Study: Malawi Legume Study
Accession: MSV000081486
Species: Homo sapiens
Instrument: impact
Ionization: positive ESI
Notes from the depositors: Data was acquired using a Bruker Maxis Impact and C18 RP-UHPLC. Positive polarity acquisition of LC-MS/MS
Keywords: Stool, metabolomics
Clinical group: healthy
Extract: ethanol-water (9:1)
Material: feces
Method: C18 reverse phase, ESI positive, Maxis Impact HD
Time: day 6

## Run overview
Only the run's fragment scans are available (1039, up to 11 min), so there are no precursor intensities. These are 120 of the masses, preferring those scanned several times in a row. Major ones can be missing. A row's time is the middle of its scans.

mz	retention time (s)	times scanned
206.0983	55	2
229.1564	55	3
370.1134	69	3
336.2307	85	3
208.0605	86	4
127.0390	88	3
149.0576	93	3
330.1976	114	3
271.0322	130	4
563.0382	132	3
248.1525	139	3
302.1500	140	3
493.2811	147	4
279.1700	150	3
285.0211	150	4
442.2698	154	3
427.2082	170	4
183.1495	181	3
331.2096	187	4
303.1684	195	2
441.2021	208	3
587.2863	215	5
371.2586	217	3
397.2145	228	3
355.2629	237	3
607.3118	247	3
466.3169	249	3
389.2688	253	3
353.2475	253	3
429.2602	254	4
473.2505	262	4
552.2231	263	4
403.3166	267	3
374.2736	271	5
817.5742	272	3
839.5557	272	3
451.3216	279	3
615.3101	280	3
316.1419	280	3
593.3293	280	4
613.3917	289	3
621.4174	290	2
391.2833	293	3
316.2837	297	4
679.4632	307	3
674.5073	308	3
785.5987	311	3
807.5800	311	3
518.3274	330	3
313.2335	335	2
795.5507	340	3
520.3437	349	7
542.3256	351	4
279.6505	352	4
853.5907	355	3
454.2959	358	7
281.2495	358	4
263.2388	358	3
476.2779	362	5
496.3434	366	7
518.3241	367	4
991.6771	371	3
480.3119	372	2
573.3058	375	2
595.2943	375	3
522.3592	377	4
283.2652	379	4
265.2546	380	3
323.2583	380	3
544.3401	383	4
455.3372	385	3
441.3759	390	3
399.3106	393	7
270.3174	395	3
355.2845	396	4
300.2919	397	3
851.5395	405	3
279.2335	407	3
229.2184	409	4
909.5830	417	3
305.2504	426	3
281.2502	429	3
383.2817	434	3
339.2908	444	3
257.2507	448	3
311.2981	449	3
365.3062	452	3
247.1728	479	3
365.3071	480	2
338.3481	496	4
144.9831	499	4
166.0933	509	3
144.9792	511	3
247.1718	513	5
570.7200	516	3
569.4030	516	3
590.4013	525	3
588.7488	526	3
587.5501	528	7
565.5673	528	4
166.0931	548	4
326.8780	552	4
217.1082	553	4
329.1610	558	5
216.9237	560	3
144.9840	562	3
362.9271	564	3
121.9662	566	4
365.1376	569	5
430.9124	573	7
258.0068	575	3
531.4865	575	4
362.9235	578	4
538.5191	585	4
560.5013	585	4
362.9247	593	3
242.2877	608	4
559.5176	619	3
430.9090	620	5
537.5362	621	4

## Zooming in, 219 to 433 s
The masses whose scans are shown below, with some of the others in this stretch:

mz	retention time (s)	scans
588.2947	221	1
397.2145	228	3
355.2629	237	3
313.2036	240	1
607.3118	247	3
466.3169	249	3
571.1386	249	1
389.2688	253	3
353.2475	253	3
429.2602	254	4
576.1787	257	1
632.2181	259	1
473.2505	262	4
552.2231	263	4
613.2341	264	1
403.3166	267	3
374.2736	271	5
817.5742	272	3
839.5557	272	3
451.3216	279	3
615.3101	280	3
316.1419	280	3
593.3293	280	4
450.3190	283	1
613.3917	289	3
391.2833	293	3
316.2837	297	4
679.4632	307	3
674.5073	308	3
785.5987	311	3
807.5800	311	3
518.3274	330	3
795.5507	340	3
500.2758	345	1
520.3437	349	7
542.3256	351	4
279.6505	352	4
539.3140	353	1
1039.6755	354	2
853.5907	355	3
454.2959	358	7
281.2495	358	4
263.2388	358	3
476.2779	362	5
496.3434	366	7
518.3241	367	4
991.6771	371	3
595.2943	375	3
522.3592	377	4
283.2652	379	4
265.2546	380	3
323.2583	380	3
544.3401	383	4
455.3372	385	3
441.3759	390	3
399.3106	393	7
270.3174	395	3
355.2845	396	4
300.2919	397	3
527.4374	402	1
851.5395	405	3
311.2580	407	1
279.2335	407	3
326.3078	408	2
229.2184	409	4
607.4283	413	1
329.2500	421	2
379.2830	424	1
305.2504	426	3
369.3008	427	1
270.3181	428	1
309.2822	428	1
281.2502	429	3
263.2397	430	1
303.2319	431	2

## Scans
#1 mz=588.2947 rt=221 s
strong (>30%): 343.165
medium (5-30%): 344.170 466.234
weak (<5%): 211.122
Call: Likely formula C33H38N4O6 ([M+H]+, ion C33H39N4O6+). The selected precursor is its M+1 isotope peak.

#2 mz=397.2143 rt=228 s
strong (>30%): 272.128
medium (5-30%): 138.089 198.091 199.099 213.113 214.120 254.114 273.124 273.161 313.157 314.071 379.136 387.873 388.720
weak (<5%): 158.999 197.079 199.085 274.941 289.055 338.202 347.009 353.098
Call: Tentative composition C23H29N2O4+.
Peak formulas, by exact mass:
- 198.091 C13H12NO+
- 199.085 C12H11N2O+
- 213.113 C11H17O4+
- 272.128 C16H18NO3+
- 273.124 C15H17N2O3+
- 273.161 C16H21N2O2+

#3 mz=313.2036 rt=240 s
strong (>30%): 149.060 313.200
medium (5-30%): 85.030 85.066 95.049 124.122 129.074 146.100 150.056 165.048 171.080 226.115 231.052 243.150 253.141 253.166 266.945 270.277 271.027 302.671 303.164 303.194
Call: Tentative composition C17H29O5+. This scan alone may not settle the call.
Ranked candidates for C17H28O5 [M+H]+:
- Arteether, CCOC1OC2OC3(C)CCC4C(C)CCC(C1C)C24OO3 0.18
- 7-O-methylkoninginin D, CCCCCCC(O)C1CC(OC)C2=C(O1)C(O)CCC2=O 0.03
- none of these 0.79
Peak formulas, by exact mass:
- 85.030 C4H5O2+
- 95.049 C6H7O+
- 149.060 C9H9O2+
- 171.080 C12H11O+
- 313.200 C17H29O5+ (precursor)

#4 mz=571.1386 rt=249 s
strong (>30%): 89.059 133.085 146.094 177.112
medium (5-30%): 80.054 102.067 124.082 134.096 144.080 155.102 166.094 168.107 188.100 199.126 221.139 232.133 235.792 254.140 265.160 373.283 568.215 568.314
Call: By mass alone: 134.096 C9H12N+, 89.059 C4H9O2+. Possible markers: 89.059 (polyethylene glycol unit). No formula scored well. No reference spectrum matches.

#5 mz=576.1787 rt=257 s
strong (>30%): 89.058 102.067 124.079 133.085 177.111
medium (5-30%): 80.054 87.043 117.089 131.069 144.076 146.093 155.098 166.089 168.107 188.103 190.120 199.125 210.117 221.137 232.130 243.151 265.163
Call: By mass alone: 144.076 C5H10N3O2+, 89.058 C4H9O2+. Possible markers: 89.058 (polyethylene glycol unit). No formula scored well. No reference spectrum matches.

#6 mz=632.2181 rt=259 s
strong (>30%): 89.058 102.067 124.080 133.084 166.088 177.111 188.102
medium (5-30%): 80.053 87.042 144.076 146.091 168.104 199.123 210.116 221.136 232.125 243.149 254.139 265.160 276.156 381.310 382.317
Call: By mass alone: 146.091 C5H12N3O2+, 144.076 C5H10N3O2+. No formula scored well. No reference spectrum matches.

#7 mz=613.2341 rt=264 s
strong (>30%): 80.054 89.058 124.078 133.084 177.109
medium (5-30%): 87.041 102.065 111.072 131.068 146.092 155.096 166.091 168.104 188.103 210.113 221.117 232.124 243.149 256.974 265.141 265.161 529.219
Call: By mass alone: 146.092 C5H12N3O2+, 102.065 C3H8N3O+. No formula scored well. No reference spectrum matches.

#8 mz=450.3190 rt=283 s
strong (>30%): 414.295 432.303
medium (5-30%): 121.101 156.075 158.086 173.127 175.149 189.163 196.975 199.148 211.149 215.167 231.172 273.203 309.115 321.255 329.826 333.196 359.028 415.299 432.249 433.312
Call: Tentative composition C26H44NO5+.

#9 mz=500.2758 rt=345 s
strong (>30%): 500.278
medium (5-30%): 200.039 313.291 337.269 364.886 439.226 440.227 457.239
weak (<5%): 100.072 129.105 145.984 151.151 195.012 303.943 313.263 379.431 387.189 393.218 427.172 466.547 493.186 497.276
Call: Tentative composition C23H44NNaO7P+. This scan alone may not settle the call.

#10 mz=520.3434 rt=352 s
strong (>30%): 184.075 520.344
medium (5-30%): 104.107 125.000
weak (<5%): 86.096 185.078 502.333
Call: LPC 18:2, C26H50NO7P, [M+H]+ (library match). Class: lysophosphatidylcholine.
Peak formulas, by exact mass:
- 86.096 C5H12N+
- 104.107 C5H14NO+
- 125.000 C2H6O4P+
- 502.333 C26H49NO6P+
- 520.344 C26H51NO7P+ (precursor)

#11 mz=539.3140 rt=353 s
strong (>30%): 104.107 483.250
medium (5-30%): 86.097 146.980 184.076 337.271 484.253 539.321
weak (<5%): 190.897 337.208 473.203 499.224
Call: Mass differences fit C4H8 to 483.250. By mass alone: 104.107 C5H14NO+, 86.097 C5H12N+. Possible markers: 104.107 (choline). No formula scored well. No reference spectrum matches.

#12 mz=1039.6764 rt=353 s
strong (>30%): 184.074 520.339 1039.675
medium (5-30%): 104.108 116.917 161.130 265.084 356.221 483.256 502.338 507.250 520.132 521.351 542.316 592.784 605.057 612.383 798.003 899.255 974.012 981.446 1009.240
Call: Elutes with scan 10, and together they fit one molecule, C26H50NO7P, as [M+H]+ there and [2M+H]+ here. The ion is then C52H101N2O14P2+.

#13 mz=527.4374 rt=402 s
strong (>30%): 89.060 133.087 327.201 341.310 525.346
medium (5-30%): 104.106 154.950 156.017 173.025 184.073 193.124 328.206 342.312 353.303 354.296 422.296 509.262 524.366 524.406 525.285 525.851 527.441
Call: By mass alone: 104.106 C5H14NO+, 89.060 C4H9O2+. Possible markers: 89.060 (polyethylene glycol unit). No formula scored well. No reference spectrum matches.

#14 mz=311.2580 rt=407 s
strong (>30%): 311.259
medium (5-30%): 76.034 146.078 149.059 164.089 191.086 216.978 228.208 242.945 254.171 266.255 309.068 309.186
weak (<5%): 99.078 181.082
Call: Tentative composition C19H35O3+. This scan alone may not settle the call.

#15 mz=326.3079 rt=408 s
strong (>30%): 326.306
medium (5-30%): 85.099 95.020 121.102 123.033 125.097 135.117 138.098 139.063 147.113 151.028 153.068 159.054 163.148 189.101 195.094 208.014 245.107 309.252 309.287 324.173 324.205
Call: Tentative composition C20H40NO2+. This scan alone may not settle the call.

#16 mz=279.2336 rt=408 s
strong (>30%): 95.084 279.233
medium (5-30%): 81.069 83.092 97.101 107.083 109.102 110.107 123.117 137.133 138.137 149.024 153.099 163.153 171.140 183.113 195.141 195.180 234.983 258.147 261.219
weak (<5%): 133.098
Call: Composition C18H31O2+; not identified further.

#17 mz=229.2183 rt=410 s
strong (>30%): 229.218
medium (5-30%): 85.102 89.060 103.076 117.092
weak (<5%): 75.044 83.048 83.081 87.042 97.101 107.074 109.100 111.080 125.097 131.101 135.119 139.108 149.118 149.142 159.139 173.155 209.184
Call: Mass differences fit C4H8 to 173.155. By mass alone: 173.155 C10H21O2+, 159.139 C9H19O2+, 117.092 C6H13O2+, 103.076 C5H11O2+, 85.102 C6H13+. No formula scored well. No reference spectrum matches.

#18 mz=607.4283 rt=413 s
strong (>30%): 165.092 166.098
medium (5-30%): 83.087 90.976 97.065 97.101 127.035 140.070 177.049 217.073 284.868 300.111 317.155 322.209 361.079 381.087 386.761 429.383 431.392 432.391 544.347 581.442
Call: By mass alone: 97.101 C7H13+, 83.087 C6H11+. No formula scored well. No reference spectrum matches.

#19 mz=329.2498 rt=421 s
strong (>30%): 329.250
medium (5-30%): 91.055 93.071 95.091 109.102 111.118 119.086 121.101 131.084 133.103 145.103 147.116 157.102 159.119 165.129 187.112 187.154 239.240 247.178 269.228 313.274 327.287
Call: Tentative composition C22H33O2+.

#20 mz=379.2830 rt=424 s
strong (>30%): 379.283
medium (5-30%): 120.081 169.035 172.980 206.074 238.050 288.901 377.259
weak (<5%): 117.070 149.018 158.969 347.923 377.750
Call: By mass alone: 120.081 C8H10N+, 117.070 C9H9+. Possible markers: 120.081 (phenylalanine immonium). No formula scored well. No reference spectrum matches.

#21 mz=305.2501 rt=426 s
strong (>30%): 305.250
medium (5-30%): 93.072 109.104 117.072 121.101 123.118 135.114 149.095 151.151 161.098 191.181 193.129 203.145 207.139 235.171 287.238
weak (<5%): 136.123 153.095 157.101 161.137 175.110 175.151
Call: Composition C20H33O2+; not identified further.

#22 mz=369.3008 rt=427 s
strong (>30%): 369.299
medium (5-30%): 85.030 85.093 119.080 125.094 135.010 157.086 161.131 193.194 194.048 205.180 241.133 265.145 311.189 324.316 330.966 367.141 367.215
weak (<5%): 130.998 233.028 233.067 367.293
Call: Tentative composition C22H41O4+. This scan alone may not settle the call.

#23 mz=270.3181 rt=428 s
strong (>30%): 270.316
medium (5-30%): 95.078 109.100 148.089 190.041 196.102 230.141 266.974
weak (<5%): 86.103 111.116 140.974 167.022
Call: Composition C18H40N+; not identified further. This scan alone may not settle the call.

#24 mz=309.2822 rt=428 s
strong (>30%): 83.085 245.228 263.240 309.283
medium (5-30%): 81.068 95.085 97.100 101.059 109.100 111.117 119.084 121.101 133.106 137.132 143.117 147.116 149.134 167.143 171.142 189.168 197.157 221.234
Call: Mass differences fit C2H6O to 263.240. By mass alone: 97.100 C7H13+, 95.085 C7H11+, 83.085 C6H11+. No formula scored well. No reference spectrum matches.

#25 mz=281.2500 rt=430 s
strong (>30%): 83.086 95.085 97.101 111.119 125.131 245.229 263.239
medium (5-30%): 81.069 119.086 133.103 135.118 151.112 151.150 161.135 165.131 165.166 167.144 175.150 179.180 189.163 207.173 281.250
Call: Composition C18H33O2+; not identified further. This scan alone may not settle the call.
Peak formulas, by exact mass:
- 81.069 C6H9+
- 83.086 C6H11+
- 95.085 C7H11+
- 97.101 C7H13+
- 119.086 C9H11+
- 125.131 C9H17+
- 151.112 C10H15O+
- 167.144 C11H19O+
- 179.180 C13H23+
- 263.239 C18H31O+
- 281.250 C18H33O2+ (precursor)

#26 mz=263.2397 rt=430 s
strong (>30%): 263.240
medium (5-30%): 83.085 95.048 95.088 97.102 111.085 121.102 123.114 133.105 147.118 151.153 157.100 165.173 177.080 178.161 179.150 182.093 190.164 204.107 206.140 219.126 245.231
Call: By mass alone: 147.118 C11H15+, 121.102 C9H13+, 97.102 C7H13+. No formula scored well. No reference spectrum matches.

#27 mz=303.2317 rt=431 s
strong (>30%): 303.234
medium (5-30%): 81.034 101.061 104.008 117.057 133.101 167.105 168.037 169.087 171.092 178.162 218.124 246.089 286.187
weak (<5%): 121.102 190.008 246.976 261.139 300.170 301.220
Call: Tentative composition C20H31O2+. This scan alone may not settle the call.

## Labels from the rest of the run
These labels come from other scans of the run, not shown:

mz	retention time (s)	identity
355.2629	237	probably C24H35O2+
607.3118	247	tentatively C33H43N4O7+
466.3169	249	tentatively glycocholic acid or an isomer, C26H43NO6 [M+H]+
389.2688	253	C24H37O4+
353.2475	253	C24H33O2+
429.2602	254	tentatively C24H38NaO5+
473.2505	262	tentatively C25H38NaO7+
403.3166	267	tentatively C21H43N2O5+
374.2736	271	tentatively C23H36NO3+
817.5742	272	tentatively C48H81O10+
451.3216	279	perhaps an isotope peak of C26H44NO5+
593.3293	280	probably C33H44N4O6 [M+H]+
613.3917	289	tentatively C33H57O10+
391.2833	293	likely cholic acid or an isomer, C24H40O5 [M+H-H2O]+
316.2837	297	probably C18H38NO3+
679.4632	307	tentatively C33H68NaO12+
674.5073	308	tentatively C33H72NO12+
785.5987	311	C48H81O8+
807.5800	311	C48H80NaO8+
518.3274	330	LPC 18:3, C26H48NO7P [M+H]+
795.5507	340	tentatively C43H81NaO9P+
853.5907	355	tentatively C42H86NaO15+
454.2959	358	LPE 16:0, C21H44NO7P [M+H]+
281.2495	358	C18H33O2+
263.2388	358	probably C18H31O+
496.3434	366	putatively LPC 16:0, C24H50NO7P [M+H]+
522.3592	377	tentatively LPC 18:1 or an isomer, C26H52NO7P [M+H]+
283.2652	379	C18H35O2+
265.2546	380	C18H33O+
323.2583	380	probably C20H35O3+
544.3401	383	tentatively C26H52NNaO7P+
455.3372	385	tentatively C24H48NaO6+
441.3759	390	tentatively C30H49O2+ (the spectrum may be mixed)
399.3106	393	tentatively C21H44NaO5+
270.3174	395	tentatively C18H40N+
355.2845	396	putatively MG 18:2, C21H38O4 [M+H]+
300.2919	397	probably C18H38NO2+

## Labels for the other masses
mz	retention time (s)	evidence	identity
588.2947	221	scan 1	perhaps an isotope peak of C33H39N4O6+
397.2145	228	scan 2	tentatively C23H29N2O4+
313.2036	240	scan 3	tentatively C17H29O5+
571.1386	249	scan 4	unlabelled
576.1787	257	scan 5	unlabelled
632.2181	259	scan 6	unlabelled
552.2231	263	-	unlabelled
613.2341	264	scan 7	unlabelled
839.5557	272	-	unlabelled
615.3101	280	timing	probably [M+Na]+ of the molecule that gives 593.3293 (C33H44N4O6)
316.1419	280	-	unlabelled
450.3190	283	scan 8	tentatively C26H44NO5+
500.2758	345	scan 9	tentatively C23H44NNaO7P+
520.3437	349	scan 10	putatively LPC 18:2, C26H50NO7P [M+H]+
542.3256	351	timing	probably [M+Na]+ of the molecule that gives 520.3437 (putatively LPC 18:2)
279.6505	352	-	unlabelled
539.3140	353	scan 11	unlabelled
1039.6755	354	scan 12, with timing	probably [2M+H]+ of the molecule that gives 520.3437 (putatively LPC 18:2)
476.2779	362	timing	probably [M+Na]+ of the molecule that gives 454.2959 (LPE 16:0)
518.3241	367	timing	probably [M+Na]+ of the molecule that gives 496.3434 (putatively LPC 16:0)
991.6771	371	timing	probably [2M+H]+ of the molecule that gives 496.3434 (putatively LPC 16:0)
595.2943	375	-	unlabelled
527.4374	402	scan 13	unlabelled
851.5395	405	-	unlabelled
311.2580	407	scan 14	tentatively C19H35O3+
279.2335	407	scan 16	probably C18H31O2+
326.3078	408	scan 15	tentatively C20H40NO2+
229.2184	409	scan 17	unlabelled
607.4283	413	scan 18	unlabelled
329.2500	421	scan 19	tentatively C22H33O2+
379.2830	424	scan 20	unlabelled
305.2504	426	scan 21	probably C20H33O2+
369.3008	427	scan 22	tentatively C22H41O4+
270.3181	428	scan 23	probably C18H40N+
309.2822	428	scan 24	unlabelled
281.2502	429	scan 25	probably C18H33O2+
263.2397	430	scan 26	unlabelled
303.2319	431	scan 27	tentatively C20H31O2+

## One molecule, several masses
- At 280 s, 2 masses probably come from one molecule, C33H44N4O6: 593.3293 [M+H]+ and 615.3101 [M+Na]+.
- At 349 s, 3 masses probably come from one molecule, putatively LPC 18:2 (C26H50NO7P): 520.3437 [M+H]+, 542.3256 [M+Na]+ and 1039.6755 [2M+H]+.
- At 358 s, 2 masses probably come from one molecule, LPE 16:0 (C21H44NO7P): 454.2959 [M+H]+ and 476.2779 [M+Na]+.
- At 366 s, 3 masses probably come from one molecule, putatively LPC 16:0 (C24H50NO7P): 496.3434 [M+H]+, 518.3241 [M+Na]+ and 991.6771 [2M+H]+.